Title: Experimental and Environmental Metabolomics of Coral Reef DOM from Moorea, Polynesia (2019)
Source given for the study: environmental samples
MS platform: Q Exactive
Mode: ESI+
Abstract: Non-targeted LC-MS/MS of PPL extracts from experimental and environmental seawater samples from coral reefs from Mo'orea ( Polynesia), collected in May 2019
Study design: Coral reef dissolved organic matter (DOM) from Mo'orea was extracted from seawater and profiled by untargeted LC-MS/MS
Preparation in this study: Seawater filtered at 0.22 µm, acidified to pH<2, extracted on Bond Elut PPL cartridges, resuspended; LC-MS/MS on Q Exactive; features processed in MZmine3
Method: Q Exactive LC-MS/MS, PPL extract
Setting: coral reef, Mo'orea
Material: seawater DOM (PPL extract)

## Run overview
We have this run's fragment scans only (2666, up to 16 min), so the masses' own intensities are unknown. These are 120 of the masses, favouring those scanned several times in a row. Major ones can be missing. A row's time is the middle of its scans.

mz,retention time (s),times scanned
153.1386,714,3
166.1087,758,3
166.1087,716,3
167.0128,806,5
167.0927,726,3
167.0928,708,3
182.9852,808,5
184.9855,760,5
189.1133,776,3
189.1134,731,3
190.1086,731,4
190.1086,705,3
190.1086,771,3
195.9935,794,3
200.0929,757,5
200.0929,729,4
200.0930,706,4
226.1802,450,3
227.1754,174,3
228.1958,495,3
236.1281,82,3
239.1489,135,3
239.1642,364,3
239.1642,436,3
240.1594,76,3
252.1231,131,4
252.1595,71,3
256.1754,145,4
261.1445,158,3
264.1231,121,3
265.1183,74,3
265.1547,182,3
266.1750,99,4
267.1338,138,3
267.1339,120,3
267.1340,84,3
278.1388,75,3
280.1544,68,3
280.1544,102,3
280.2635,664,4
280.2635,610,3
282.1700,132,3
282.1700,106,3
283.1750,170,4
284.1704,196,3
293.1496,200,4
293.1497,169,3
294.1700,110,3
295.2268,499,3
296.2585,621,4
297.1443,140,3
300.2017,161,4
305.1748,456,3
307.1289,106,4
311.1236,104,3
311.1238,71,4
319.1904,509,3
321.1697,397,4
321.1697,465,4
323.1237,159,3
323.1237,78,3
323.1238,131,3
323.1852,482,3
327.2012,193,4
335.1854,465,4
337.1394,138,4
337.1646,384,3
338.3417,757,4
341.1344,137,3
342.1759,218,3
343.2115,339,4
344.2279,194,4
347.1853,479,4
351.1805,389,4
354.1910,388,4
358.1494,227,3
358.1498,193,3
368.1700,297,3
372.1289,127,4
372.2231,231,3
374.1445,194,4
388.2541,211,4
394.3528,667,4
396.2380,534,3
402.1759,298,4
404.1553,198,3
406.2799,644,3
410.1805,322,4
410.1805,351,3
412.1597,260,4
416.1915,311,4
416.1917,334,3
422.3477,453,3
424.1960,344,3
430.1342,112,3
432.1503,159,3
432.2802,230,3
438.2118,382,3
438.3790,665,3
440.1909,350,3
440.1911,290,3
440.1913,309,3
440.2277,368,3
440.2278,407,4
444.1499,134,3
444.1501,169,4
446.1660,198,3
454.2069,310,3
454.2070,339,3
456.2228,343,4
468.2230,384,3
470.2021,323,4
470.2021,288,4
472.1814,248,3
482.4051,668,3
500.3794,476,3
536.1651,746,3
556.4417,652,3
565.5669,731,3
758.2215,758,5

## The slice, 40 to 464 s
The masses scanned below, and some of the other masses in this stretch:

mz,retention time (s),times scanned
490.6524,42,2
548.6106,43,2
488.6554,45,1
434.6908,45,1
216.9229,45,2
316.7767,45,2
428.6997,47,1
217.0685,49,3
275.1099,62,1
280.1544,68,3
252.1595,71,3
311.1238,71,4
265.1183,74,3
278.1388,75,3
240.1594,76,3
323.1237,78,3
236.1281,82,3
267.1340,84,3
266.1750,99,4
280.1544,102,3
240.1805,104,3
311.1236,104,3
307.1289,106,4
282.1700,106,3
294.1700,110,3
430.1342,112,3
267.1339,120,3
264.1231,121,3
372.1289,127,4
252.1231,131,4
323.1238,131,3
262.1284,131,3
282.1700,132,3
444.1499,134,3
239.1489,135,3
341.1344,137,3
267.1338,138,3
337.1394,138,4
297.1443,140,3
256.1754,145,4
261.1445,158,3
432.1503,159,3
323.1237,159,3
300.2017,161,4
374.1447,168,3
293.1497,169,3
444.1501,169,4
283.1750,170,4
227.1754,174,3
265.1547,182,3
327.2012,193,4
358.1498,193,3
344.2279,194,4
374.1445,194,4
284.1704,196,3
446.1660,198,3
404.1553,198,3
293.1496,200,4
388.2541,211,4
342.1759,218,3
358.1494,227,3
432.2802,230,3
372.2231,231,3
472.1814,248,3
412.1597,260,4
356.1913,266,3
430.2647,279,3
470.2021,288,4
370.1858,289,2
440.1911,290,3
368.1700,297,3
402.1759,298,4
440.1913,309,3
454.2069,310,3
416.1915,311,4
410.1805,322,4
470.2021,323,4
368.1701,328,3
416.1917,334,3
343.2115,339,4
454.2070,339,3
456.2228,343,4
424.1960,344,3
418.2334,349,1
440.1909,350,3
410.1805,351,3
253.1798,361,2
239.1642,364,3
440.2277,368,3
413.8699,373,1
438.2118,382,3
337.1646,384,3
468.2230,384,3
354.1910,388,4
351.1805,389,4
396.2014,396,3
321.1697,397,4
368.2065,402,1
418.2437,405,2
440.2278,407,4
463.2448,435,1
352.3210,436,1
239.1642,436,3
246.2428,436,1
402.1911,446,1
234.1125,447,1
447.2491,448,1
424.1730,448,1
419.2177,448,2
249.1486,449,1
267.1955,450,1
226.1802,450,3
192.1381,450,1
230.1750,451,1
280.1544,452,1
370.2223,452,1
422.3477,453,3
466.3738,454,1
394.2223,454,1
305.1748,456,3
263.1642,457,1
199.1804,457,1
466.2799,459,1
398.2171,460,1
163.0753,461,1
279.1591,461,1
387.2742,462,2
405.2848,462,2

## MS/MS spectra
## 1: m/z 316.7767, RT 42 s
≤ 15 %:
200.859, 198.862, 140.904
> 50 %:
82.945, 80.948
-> Reads as inorganic or metal-containing ion. (p = 0.80)

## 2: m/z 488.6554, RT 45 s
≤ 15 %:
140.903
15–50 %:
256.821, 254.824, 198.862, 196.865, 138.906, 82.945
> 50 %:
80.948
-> Reads as inorganic or metal-containing ion. (p = 0.80)

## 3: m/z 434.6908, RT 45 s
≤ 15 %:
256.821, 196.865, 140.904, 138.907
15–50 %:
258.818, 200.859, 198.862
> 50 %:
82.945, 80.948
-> Reads as inorganic or metal-containing ion. (p = 0.80)

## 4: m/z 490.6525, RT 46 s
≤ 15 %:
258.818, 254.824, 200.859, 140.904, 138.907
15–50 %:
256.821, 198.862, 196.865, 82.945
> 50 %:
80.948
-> Reads as inorganic or metal-containing ion. (p = 0.80)

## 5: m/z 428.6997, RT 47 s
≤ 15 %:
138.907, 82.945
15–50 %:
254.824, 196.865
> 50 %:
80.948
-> Reads as inorganic or metal-containing ion. (p = 0.80)

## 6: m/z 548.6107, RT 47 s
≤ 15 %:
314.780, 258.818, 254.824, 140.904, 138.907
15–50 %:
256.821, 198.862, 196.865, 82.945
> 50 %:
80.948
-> Reads as inorganic or metal-containing ion. (p = 0.80)

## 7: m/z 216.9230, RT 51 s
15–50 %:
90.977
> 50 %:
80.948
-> Likely salt cluster ion: C2O2ClF3Na3+. (p = 0.97)

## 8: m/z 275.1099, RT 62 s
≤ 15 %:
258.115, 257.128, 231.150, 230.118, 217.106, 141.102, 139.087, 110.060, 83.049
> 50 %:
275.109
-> The ion is C10H20NaO7+. A better scan would help confirm this.

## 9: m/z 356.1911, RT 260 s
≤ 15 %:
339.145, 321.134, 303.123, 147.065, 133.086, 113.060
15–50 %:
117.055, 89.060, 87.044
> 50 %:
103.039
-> C14H30NO9+; most likely C14H26O9 as [M+NH4]+. No structure assigned. (p = 0.89).
Peak formulas, by exact mass:
87.044 C4H7O2+
89.060 C4H9O2+
103.039 C4H7O3+
113.060 C6H9O2+
117.055 C5H9O3+
133.086 C6H13O3+
147.065 C6H11O4+

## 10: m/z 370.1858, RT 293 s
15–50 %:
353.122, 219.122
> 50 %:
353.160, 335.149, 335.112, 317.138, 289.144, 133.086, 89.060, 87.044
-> C18H28NO7+; most likely C18H24O7 as [M+NH4]+. No structure assigned. (p = 0.98).
Peak formulas, by exact mass:
87.044 C4H7O2+
89.060 C4H9O2+
133.086 C6H13O3+
289.144 C17H21O4+
317.138 C18H21O5+ (loss of 2 H2O + NH3)
335.149 C18H23O6+ (loss of H2O + NH3)
353.160 C18H25O7+ (loss of NH3)

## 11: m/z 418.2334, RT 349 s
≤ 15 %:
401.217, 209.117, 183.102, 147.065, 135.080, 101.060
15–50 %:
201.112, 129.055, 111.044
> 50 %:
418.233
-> Small ions: 147.065 C6H11O4+, 135.080 C9H11O+, 129.055 C6H9O3+, 111.044 C6H7O2+, 101.060 C5H9O2+. Candidate ion formulas, none certain: C22H32N3O5+ 0.48.

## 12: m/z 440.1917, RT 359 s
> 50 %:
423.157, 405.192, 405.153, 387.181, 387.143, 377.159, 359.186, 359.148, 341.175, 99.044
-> C21H30NO9+; most likely C21H26O9 as [M+NH4]+. No structure assigned. (p = 0.95).
Peak formulas, by exact mass:
99.044 C5H7O2+
359.148 C20H23O6+
377.159 C20H25O7+ (loss of CH5NO2)

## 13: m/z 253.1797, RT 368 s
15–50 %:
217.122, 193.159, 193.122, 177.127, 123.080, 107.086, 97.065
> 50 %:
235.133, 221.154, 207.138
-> C15H25O3+; most likely C15H24O3 as [M+H]+. No structure assigned. (p = 0.76).
Peak formulas, by exact mass:
97.065 C6H9O+ (loss of C9H16O2)
107.086 C8H11+ (loss of C7H14O3)
123.080 C8H11O+ (loss of C7H14O2)
177.127 C12H17O+ (loss of C3H8O2)
193.122 C12H17O2+ (loss of C3H8O)
193.159 C13H21O+ (loss of C2H4O2)
207.138 C13H19O2+ (loss of C2H6O)
221.154 C14H21O2+ (loss of CH4O)

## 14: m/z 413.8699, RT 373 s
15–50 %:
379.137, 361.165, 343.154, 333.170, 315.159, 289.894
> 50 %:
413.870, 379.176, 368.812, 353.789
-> The ion is C11H15Br3NO+. Much of the strong signal is not assigned to this ion.

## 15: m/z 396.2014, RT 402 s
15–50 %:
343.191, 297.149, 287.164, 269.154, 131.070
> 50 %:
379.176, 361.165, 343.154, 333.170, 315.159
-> C20H30NO7+; most likely C20H26O7 as [M+NH4]+. No structure assigned. (p = 0.95).
Peak formulas, by exact mass:
131.070 C6H11O3+
269.154 C18H21O2+
287.164 C18H23O3+ (loss of C2H7NO4)
297.149 C19H21O3+
315.159 C19H23O4+
333.170 C19H25O5+ (loss of CH5NO2)
343.154 C20H23O5+ (loss of 2 H2O + NH3)
361.165 C20H25O6+ (loss of H2O + NH3)
379.176 C20H27O7+ (loss of NH3)

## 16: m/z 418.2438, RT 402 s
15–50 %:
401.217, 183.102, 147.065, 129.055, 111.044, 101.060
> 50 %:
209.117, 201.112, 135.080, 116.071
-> The ion is C20H36NO8+. (p = 1.00).
Peak formulas, by exact mass:
101.060 C5H9O2+
111.044 C6H7O2+
129.055 C6H9O3+
135.080 C9H11O+
147.065 C6H11O4+
183.102 C10H15O3+
201.112 C10H17O4+
209.117 C12H17O3+
401.217 C20H33O8+ (loss of NH3)

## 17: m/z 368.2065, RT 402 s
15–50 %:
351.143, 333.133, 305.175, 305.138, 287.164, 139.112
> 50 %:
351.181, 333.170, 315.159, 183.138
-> C19H30NO6+; most likely C19H26O6 as [M+NH4]+. No structure assigned. (p = 0.96).
Peak formulas, by exact mass:
139.112 C9H15O+
183.138 C11H19O2+ (loss of C8H11NO4)
287.164 C18H23O3+
305.138 C17H21O5+
305.175 C18H25O4+ (loss of CH5NO2)
315.159 C19H23O4+ (loss of 2 H2O + NH3)
333.170 C19H25O5+ (loss of H2O + NH3)
351.181 C19H27O6+ (loss of NH3)

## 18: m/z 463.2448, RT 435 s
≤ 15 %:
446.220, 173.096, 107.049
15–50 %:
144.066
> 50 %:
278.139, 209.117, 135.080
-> C24H35N2O7+; most likely C24H31NO7 as [M+NH4]+. No structure assigned. (p = 0.92).
Peak formulas, by exact mass:
107.049 C7H7O+
135.080 C9H11O+
144.066 C6H10NO3+
173.096 C12H13O+
209.117 C12H17O3+
278.139 C15H20NO4+ (loss of C9H15NO3)

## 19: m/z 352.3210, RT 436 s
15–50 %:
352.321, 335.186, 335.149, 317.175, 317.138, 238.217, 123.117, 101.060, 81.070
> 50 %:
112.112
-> Ion formula probably C22H42NO2+. (p = 0.85).
Peak formulas, by exact mass:
81.070 C6H9+
101.060 C5H9O2+
112.112 C7H14N+
123.117 C9H15+
238.217 C15H28NO+ (loss of C7H14O)
352.321 C22H42NO2+ (precursor)

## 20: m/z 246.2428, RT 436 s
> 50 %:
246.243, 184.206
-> C14H32NO2+; most likely C14H31NO2 as [M+H]+. No structure assigned. (p = 0.98).
Peak formulas, by exact mass:
184.206 C12H26N+ (loss of C2H6O2)
246.243 C14H32NO2+ (precursor)
Candidates for C14H31NO2 [M+H]+, with the chance of each:
2-[2-(decylamino)ethoxy]ethanol, CCCCCCCCCCNCCOCCO (0.34)
not listed (0.66)

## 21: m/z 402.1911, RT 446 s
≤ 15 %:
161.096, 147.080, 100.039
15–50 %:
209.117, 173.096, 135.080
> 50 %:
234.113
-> The ion is C22H28NO6+. (p = 0.98).
Peak formulas, by exact mass:
100.039 C4H6NO2+
135.080 C9H11O+
147.080 C10H11O+
161.096 C11H13O+
173.096 C12H13O+
209.117 C12H17O3+ (loss of C10H11NO3)
234.113 C13H16NO3+ (loss of C9H12O3)

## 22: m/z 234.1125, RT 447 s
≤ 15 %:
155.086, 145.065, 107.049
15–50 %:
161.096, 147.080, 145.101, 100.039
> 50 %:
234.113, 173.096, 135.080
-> The ion is C13H16NO3+. (p = 1.00).
Peak formulas, by exact mass:
100.039 C4H6NO2+ (loss of C9H10O)
107.049 C7H7O+ (loss of C6H9NO2)
135.080 C9H11O+ (loss of C4H5NO2)
145.065 C10H9O+ (loss of C3H7NO2)
145.101 C11H13+ (loss of C2H3NO3)
147.080 C10H11O+ (loss of C3H5NO2)
155.086 C12H11+ (loss of CH5NO3)
161.096 C11H13O+ (loss of C2H3NO2)
173.096 C12H13O+ (loss of CH3NO2)
234.113 C13H16NO3+ (precursor)

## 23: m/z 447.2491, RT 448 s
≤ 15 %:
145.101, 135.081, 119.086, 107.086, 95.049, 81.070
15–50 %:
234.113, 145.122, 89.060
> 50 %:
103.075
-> Ion formula probably C24H35N2O6+. This ion alone may not settle the call. (p = 0.56).
Peak formulas, by exact mass:
81.070 C6H9+
95.049 C6H7O+
103.075 C5H11O2+
107.086 C8H11+
119.086 C9H11+
135.081 C9H11O+
145.101 C11H13+
145.122 C8H17O2+
234.113 C13H16NO3+

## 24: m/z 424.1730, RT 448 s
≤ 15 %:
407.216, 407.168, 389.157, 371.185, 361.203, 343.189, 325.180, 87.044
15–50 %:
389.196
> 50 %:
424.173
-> C22H27NNaO6+; most likely C22H27NO6 as [M+Na]+. No structure assigned. This ion alone may not settle the call. (p = 0.75).
Peak formulas, by exact mass:
87.044 C4H7O2+
325.180 C21H25O3+ (loss of CH2NNaO3)
371.185 C22H27O5+ (loss of NNaO)
424.173 C22H27NNaO6+ (precursor)

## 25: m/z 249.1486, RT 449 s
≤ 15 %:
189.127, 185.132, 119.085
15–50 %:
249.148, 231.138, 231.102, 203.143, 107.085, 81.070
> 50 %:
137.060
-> The ion is C15H21O3+. (p = 1.00).
Peak formulas, by exact mass:
81.070 C6H9+ (loss of C9H12O3)
107.085 C8H11+ (loss of C7H10O3)
119.085 C9H11+ (loss of C6H10O3)
137.060 C8H9O2+ (loss of C7H12O)
185.132 C14H17+ (loss of CH2O2 + H2O)
189.127 C13H17O+ (loss of C2H4O2)
203.143 C14H19O+ (loss of CH2O2)
231.138 C15H19O2+ (loss of H2O)
249.148 C15H21O3+ (precursor)

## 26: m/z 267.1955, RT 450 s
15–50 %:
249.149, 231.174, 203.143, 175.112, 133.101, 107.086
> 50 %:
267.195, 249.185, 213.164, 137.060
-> The ion is C16H27O3+. (p = 1.00).
Peak formulas, by exact mass:
107.086 C8H11+ (loss of C8H16O3)
133.101 C10H13+ (loss of C6H14O3)
137.060 C8H9O2+ (loss of C8H18O)
203.143 C14H19O+
213.164 C16H21+ (loss of 3 H2O)
231.174 C16H23O+ (loss of 2 H2O)
249.185 C16H25O2+ (loss of H2O)
267.195 C16H27O3+ (precursor)

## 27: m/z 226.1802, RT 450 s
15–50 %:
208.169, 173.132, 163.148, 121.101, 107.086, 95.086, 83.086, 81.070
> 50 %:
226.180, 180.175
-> Level 3: related to the [M+H-H2O]+ ion of Brassylic acid, O=C(O)CCCCCCCCCCCC(=O)O, with +HN -O (-0.9840 Da). Ion formula C13H24NO2+. Likely change: O replaced by NH (such as acid to amide). The formula is firmer than the structure.
Peak formulas, by exact mass:
81.070 C6H9+ (loss of C7H15NO2)
83.086 C6H11+ (loss of C7H13NO2)
95.086 C7H11+ (loss of C6H13NO2)
107.086 C8H11+ (loss of C5H13NO2)
121.101 C9H13+ (loss of C4H11NO2)
163.148 C12H19+ (loss of CH5NO2)
173.132 C13H17+ (loss of 2 H2O + NH3)
180.175 C12H22N+ (loss of CH2O2)
208.169 C13H22NO+ (loss of H2O)
226.180 C13H24NO2+ (precursor)

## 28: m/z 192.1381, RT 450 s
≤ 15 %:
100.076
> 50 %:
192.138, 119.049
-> C12H17NO, seen as [M+H]+; assigned to DEET, CCN(CC)C(=O)c1cccc(C)c1. (p = 0.94).
Peak formulas, by exact mass:
100.076 C5H10NO+ (*C(=O)N(CC)CC)
119.049 C8H7O+ (*C(=O)c1cccc(C)c1)
192.138 C12H18NO+ (precursor)
Candidates for C12H17NO [M+H]+, with the chance of each:
DEET, CCN(CC)C(=O)c1cccc(C)c1 (0.94)
not listed (0.06)

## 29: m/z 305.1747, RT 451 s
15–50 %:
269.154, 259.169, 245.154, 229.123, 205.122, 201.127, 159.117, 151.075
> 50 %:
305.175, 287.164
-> The ion is C18H25O4+. (p = 1.00).
Peak formulas, by exact mass:
151.075 C9H11O2+ (loss of C9H14O2)
159.117 C12H15+ (loss of C6H10O4)
201.127 C14H17O+ (loss of C4H8O3)
205.122 C13H17O2+ (loss of C5H8O2)
229.123 C15H17O2+ (loss of C3H8O2)
245.154 C16H21O2+ (loss of C2H4O2)
259.169 C17H23O2+ (loss of CH2O2)
269.154 C18H21O2+ (loss of 2 H2O)
287.164 C18H23O3+ (loss of H2O)
305.175 C18H25O4+ (precursor)

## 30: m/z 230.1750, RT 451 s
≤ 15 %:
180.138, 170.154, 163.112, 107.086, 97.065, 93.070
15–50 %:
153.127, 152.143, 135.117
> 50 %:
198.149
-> C12H24NO3+; most likely C12H23NO3 as [M+H]+. No structure assigned. (p = 1.00).
Peak formulas, by exact mass:
93.070 C7H9+
97.065 C6H9O+ (loss of C6H15NO2)
107.086 C8H11+
135.117 C10H15+
152.143 C10H18N+ (loss of C2H6O3)
153.127 C10H17O+ (loss of C2H7NO2)
163.112 C11H15O+
170.154 C10H20NO+ (loss of C2H4O2)
180.138 C11H18NO+
198.149 C11H20NO2+ (loss of CH4O)

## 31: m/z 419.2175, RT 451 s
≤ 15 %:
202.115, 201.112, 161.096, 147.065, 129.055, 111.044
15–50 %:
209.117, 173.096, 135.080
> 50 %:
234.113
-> Appears at about the same time as scan 24, and together they fit one molecule, C22H27NO6, as [M+Na]+ there and [M+NH4]+ here. That would make the ion C22H31N2O6+.
Peak formulas, by exact mass:
111.044 C6H7O2+
129.055 C6H9O3+
135.080 C9H11O+
147.065 C6H11O4+
161.096 C11H13O+
173.096 C12H13O+
201.112 C10H17O4+
209.117 C12H17O3+
234.113 C13H16NO3+ (loss of C9H15NO3)
Candidates for C22H27NO6 [M+NH4]+, with the chance of each:
CC(C)(c1ccc(OCC(O)CO)cc1)c1ccc(OCC2CNC(=O)O2)cc1 (in silico) (0.19)
not listed (0.81)

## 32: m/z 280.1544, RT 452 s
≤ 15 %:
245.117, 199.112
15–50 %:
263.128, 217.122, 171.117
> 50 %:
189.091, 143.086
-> C15H22NO4+; most likely C15H18O4 as [M+NH4]+. No structure assigned. (p = 0.99).
Peak formulas, by exact mass:
143.086 C11H11+ (loss of C4H11NO4)
171.117 C13H15+ (loss of C2H7NO4)
189.091 C12H13O2+ (loss of C3H9NO2)
199.112 C14H15O+
217.122 C14H17O2+ (loss of CH5NO2)
245.117 C15H17O3+ (loss of H2O + NH3)
263.128 C15H19O4+ (loss of NH3)

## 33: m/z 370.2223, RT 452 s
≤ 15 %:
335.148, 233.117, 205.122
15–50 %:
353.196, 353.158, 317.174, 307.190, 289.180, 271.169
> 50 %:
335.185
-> C19H32NO6+; most likely C19H28O6 as [M+NH4]+. No structure assigned. (p = 0.92).
Peak formulas, by exact mass:
205.122 C13H17O2+ (loss of C6H15NO4)
271.169 C18H23O2+
289.180 C18H25O3+
307.190 C18H27O4+ (loss of CH5NO2)
317.174 C19H25O4+ (loss of 2 H2O + NH3)
335.185 C19H27O5+ (loss of H2O + NH3)
353.196 C19H29O6+ (loss of NH3)

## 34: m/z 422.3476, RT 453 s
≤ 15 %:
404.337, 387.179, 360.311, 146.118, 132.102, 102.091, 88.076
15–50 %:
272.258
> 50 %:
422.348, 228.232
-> Ion formula probably C22H48NO6+. (p = 0.75).
Peak formulas, by exact mass:
88.076 C4H10NO+
102.091 C5H12NO+
132.102 C6H14NO2+
146.118 C7H16NO2+
228.232 C14H30NO+ (loss of C8H18O5)
272.258 C16H34NO2+ (loss of C6H14O4)
360.311 C20H42NO4+ (loss of C2H6O2)
404.337 C22H46NO5+ (loss of H2O)
422.348 C22H48NO6+ (precursor)

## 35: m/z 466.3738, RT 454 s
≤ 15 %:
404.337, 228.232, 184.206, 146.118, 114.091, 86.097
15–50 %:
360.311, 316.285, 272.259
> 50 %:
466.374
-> Ion formula probably C24H52NO7+. (p = 0.51).
Peak formulas, by exact mass:
86.097 C5H12N+
114.091 C6H12NO+
146.118 C7H16NO2+
184.206 C12H26N+
228.232 C14H30NO+
272.259 C16H34NO2+ (loss of C8H18O5)
316.285 C18H38NO3+ (loss of C6H14O4)
360.311 C20H42NO4+ (loss of C4H10O3)
404.337 C22H46NO5+ (loss of C2H6O2)
466.374 C24H52NO7+ (precursor)

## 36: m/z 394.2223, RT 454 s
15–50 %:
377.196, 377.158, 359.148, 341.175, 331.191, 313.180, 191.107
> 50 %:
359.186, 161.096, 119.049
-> The ion is C21H32NO6+. (p = 1.00).
Peak formulas, by exact mass:
119.049 C8H7O+
161.096 C11H13O+
191.107 C12H15O2+
313.180 C20H25O3+
331.191 C20H27O4+ (loss of CH5NO2)
341.175 C21H25O4+ (loss of 2 H2O + NH3)
359.186 C21H27O5+ (loss of H2O + NH3)
377.196 C21H29O6+ (loss of NH3)

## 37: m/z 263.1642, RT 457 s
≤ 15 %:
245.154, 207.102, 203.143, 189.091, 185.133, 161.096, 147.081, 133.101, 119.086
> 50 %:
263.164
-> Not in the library, but it fragments like Damsin (C=C1C(=O)OC2C1CCC(C)C1CCC(=O)C12C) offset by +14.0157 = +CH2. Likely C16H22O3, observed as [M+H]+. The scaffold is a hypothesis.
Peak formulas, by exact mass:
119.086 C9H11+ (loss of C7H12O3)
133.101 C10H13+ (loss of C6H10O3)
147.081 C10H11O+ (loss of C6H12O2)
161.096 C11H13O+ (loss of C5H10O2)
185.133 C14H17+ (loss of C2H6O3)
189.091 C12H13O2+ (loss of C4H10O)
203.143 C14H19O+ (loss of C2H4O2)
245.154 C16H21O2+ (loss of H2O)
263.164 C16H23O3+ (precursor)

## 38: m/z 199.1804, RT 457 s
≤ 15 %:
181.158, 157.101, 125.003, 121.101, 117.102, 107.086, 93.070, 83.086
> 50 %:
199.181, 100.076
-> C11H23N2O+; most likely C11H22N2O as [M+H]+. No structure assigned. (p = 0.95).
Peak formulas, by exact mass:
83.086 C6H11+ (loss of C5H12N2O)
93.070 C7H9+
100.076 C5H10NO+ (loss of C6H13N)
107.086 C8H11+
117.102 C5H13N2O+ (loss of C6H10)
121.101 C9H13+
199.181 C11H23N2O+ (precursor)

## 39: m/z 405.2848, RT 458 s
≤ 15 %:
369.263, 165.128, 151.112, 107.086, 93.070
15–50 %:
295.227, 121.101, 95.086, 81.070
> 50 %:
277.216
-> A weak lead: MG 18:1;O3, C21H40O7, [M+H]+. (p = 0.54).
Peak formulas, by exact mass:
81.070 C6H9+
93.070 C7H9+
95.086 C7H11+
107.086 C8H11+
121.101 C9H13+
151.112 C10H15O+
165.128 C11H17O+
277.216 C18H29O2+
295.227 C18H31O3+
369.263 C21H37O5+ (loss of 2 H2O)

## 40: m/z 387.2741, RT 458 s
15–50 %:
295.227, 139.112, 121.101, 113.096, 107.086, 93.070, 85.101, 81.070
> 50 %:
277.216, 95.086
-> Appears at about the same time as scan 39, and the two masses fit one molecule, C21H40O7, as [M+H]+ there and [M+H-H2O]+ here. So this ion is probably C21H39O6+.
Peak formulas, by exact mass:
81.070 C6H9+
85.101 C6H13+
93.070 C7H9+
95.086 C7H11+
107.086 C8H11+
113.096 C7H13O+
121.101 C9H13+
139.112 C9H15O+
277.216 C18H29O2+
295.227 C18H31O3+ (loss of C3H8O3)

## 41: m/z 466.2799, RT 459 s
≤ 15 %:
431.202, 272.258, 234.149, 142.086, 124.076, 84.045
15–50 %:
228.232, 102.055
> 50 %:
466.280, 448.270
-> The ion is C25H40NO7+. (p = 1.00).
Peak formulas, by exact mass:
84.045 C4H6NO+
102.055 C4H8NO2+
124.076 C7H10NO+
142.086 C7H12NO2+
228.232 C14H30NO+
234.149 C14H20NO2+
272.258 C16H34NO2+ (loss of C9H6O5)
448.270 C25H38NO6+ (loss of H2O)
466.280 C25H40NO7+ (precursor)

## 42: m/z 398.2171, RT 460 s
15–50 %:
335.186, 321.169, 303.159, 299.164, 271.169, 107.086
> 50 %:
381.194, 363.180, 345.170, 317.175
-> C20H32NO7+; most likely C20H28O7 as [M+NH4]+. No structure assigned. (p = 0.96).
Peak formulas, by exact mass:
107.086 C8H11+
271.169 C18H23O2+
299.164 C19H23O3+
303.159 C18H23O4+
317.175 C19H25O4+
321.169 C18H25O5+ (loss of C2H7NO2)
335.186 C19H27O5+ (loss of CH5NO2)
345.170 C20H25O5+ (loss of 2 H2O + NH3)
363.180 C20H27O6+ (loss of H2O + NH3)

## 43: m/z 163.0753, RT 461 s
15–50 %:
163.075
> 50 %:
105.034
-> The ion is C10H11O2+. (p = 1.00).
Peak formulas, by exact mass:
105.034 C7H5O+ (loss of C3H6O)
163.075 C10H11O2+ (precursor)

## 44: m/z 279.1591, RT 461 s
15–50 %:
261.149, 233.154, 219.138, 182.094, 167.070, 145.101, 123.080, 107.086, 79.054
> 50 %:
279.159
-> C16H23O4+; most likely C16H22O4 as [M+H]+. No structure assigned. (p = 0.96).
Peak formulas, by exact mass:
79.054 C6H7+
107.086 C8H11+ (loss of C8H12O4)
123.080 C8H11O+ (loss of C8H12O3)
145.101 C11H13+ (loss of C5H10O4)
167.070 C9H11O3+ (loss of C7H12O)
182.094 C10H14O3+•
219.138 C14H19O2+ (loss of C2H4O2)
233.154 C15H21O2+ (loss of CH2O2)
261.149 C16H21O3+ (loss of H2O)
279.159 C16H23O4+ (precursor)

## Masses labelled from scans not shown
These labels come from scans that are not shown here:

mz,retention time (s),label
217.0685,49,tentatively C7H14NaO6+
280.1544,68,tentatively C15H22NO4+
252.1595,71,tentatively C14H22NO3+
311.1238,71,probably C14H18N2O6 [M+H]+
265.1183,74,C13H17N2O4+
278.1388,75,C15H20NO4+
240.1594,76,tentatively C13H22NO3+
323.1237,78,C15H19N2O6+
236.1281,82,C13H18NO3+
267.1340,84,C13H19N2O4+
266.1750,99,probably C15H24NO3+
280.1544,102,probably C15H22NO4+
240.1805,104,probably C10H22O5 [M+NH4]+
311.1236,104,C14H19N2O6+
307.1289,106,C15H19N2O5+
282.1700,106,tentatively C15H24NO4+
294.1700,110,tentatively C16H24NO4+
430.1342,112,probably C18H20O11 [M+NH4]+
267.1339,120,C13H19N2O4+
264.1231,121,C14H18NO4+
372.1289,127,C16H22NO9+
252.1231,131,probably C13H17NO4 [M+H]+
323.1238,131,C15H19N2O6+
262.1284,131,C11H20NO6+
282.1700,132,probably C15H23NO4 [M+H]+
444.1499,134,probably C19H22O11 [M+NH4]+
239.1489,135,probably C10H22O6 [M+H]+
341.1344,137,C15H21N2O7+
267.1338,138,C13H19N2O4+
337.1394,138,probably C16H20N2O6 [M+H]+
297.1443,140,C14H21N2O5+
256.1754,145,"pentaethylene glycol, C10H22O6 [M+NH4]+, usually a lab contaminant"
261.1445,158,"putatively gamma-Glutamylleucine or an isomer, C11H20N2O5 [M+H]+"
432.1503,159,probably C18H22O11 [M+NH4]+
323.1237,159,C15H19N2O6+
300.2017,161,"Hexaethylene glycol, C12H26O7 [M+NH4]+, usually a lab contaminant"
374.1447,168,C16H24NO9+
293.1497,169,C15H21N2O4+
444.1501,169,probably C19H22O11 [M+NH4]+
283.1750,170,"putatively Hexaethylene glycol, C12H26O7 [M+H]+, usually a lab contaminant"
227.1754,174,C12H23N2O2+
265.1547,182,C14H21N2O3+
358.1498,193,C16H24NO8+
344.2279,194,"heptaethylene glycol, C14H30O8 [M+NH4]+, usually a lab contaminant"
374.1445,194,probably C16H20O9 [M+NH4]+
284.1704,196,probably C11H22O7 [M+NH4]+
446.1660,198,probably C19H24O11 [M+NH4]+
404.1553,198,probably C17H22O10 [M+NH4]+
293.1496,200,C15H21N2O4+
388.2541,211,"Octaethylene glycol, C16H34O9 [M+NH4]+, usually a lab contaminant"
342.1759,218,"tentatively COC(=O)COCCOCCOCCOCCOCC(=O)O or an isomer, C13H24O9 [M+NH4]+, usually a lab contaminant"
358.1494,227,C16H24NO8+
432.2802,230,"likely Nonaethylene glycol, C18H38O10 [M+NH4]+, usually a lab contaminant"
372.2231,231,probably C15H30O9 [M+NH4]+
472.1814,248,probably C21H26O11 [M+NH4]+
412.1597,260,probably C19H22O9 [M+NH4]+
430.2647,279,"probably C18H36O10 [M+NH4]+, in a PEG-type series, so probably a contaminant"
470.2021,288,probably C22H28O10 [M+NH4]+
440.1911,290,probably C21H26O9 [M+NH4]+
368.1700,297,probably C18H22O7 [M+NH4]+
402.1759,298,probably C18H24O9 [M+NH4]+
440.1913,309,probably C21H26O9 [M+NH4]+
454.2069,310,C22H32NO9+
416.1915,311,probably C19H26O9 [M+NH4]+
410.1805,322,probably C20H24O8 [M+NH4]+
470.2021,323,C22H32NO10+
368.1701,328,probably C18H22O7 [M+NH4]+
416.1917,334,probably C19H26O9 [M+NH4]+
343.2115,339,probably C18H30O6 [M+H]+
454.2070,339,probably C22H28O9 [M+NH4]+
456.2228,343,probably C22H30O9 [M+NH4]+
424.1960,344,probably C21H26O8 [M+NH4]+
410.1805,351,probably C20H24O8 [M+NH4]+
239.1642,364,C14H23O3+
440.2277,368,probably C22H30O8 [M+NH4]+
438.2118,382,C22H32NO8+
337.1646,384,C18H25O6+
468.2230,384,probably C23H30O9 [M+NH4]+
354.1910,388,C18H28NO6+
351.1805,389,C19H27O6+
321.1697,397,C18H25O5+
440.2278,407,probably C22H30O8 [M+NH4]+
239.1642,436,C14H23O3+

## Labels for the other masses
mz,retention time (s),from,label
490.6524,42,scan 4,probably an inorganic or metal-containing ion
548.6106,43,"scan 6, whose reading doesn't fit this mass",unlabelled
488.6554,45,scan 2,probably an inorganic or metal-containing ion
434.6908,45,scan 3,probably an inorganic or metal-containing ion
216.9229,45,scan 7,probably a salt cluster ion
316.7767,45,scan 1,probably an inorganic or metal-containing ion
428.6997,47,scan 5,probably an inorganic or metal-containing ion
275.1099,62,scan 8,probably C10H20NaO7+
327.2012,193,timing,"probably [M+H]+ of the molecule that gives 344.2279 (heptaethylene glycol), usually a lab contaminant"
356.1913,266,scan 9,probably C14H26O9 [M+NH4]+
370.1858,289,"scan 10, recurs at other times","probably C18H24O7 [M+NH4]+ (perhaps background, or a peak's tail)"
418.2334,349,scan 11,unlabelled
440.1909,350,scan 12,probably C21H26O9 [M+NH4]+
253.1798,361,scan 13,probably C15H24O3 [M+H]+
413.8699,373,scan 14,probably C11H15Br3NO+ (the spectrum may be mixed)
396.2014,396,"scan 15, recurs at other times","probably C20H26O7 [M+NH4]+ (perhaps background, or a peak's tail)"
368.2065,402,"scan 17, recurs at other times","probably C19H26O6 [M+NH4]+ (perhaps background, or a peak's tail)"
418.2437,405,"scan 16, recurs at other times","C20H36NO8+ (perhaps background, or a peak's tail)"
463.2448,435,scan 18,probably C24H31NO7 [M+NH4]+
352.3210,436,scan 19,tentatively C22H42NO2+
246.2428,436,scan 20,"probably C14H31NO2 [M+H]+, in a PEG-type series, so probably a contaminant"
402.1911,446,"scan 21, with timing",probably [M+H]+ of the molecule that gives 419.2177 (C22H27NO6)
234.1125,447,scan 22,C13H16NO3+
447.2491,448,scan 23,tentatively C24H35N2O6+
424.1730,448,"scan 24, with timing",probably [M+Na]+ of the molecule that gives 419.2177 (C22H27NO6)
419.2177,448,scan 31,probably C22H27NO6 [M+NH4]+
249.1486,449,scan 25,C15H21O3+
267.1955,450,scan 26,C16H27O3+
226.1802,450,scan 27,C13H24NO2+
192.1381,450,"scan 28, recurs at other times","DEET, C12H17NO [M+H]+ (perhaps background, or a peak's tail)"
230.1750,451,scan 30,probably C12H23NO3 [M+H]+
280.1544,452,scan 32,probably C15H18O4 [M+NH4]+
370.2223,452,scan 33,probably C19H28O6 [M+NH4]+
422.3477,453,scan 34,"tentatively C22H48NO6+, in a PEG-type series, so probably a contaminant"
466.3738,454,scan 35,"tentatively C24H52NO7+, in a PEG-type series, so probably a contaminant"
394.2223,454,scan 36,C21H32NO6+
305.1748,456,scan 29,C18H25O4+
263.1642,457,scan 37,probably C16H22O3 [M+H]+
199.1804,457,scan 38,probably C11H22N2O [M+H]+
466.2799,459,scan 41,C25H40NO7+
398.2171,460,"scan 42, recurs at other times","probably C20H28O7 [M+NH4]+ (perhaps background, or a peak's tail)"
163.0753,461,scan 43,C10H11O2+
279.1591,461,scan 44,probably C16H22O4 [M+H]+
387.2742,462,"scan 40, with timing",probably [M+H-H2O]+ of the molecule that gives 405.2848 (tentatively MG 18:1;O3)
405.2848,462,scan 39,"tentatively MG 18:1;O3, C21H40O7 [M+H]+"

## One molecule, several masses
- At 194 s, 2 masses probably come from one molecule, heptaethylene glycol (C14H30O8), usually a lab contaminant: 344.2279 [M+NH4]+ and 327.2012 [M+H]+.
- At 448 s, 3 masses probably come from one molecule, C22H27NO6: 419.2177 [M+NH4]+, 402.1911 [M+H]+ and 424.1730 [M+Na]+.
- At 462 s, 2 masses probably come from one molecule, tentatively MG 18:1;O3 (C21H40O7): 405.2848 [M+H]+ and 387.2742 [M+H-H2O]+.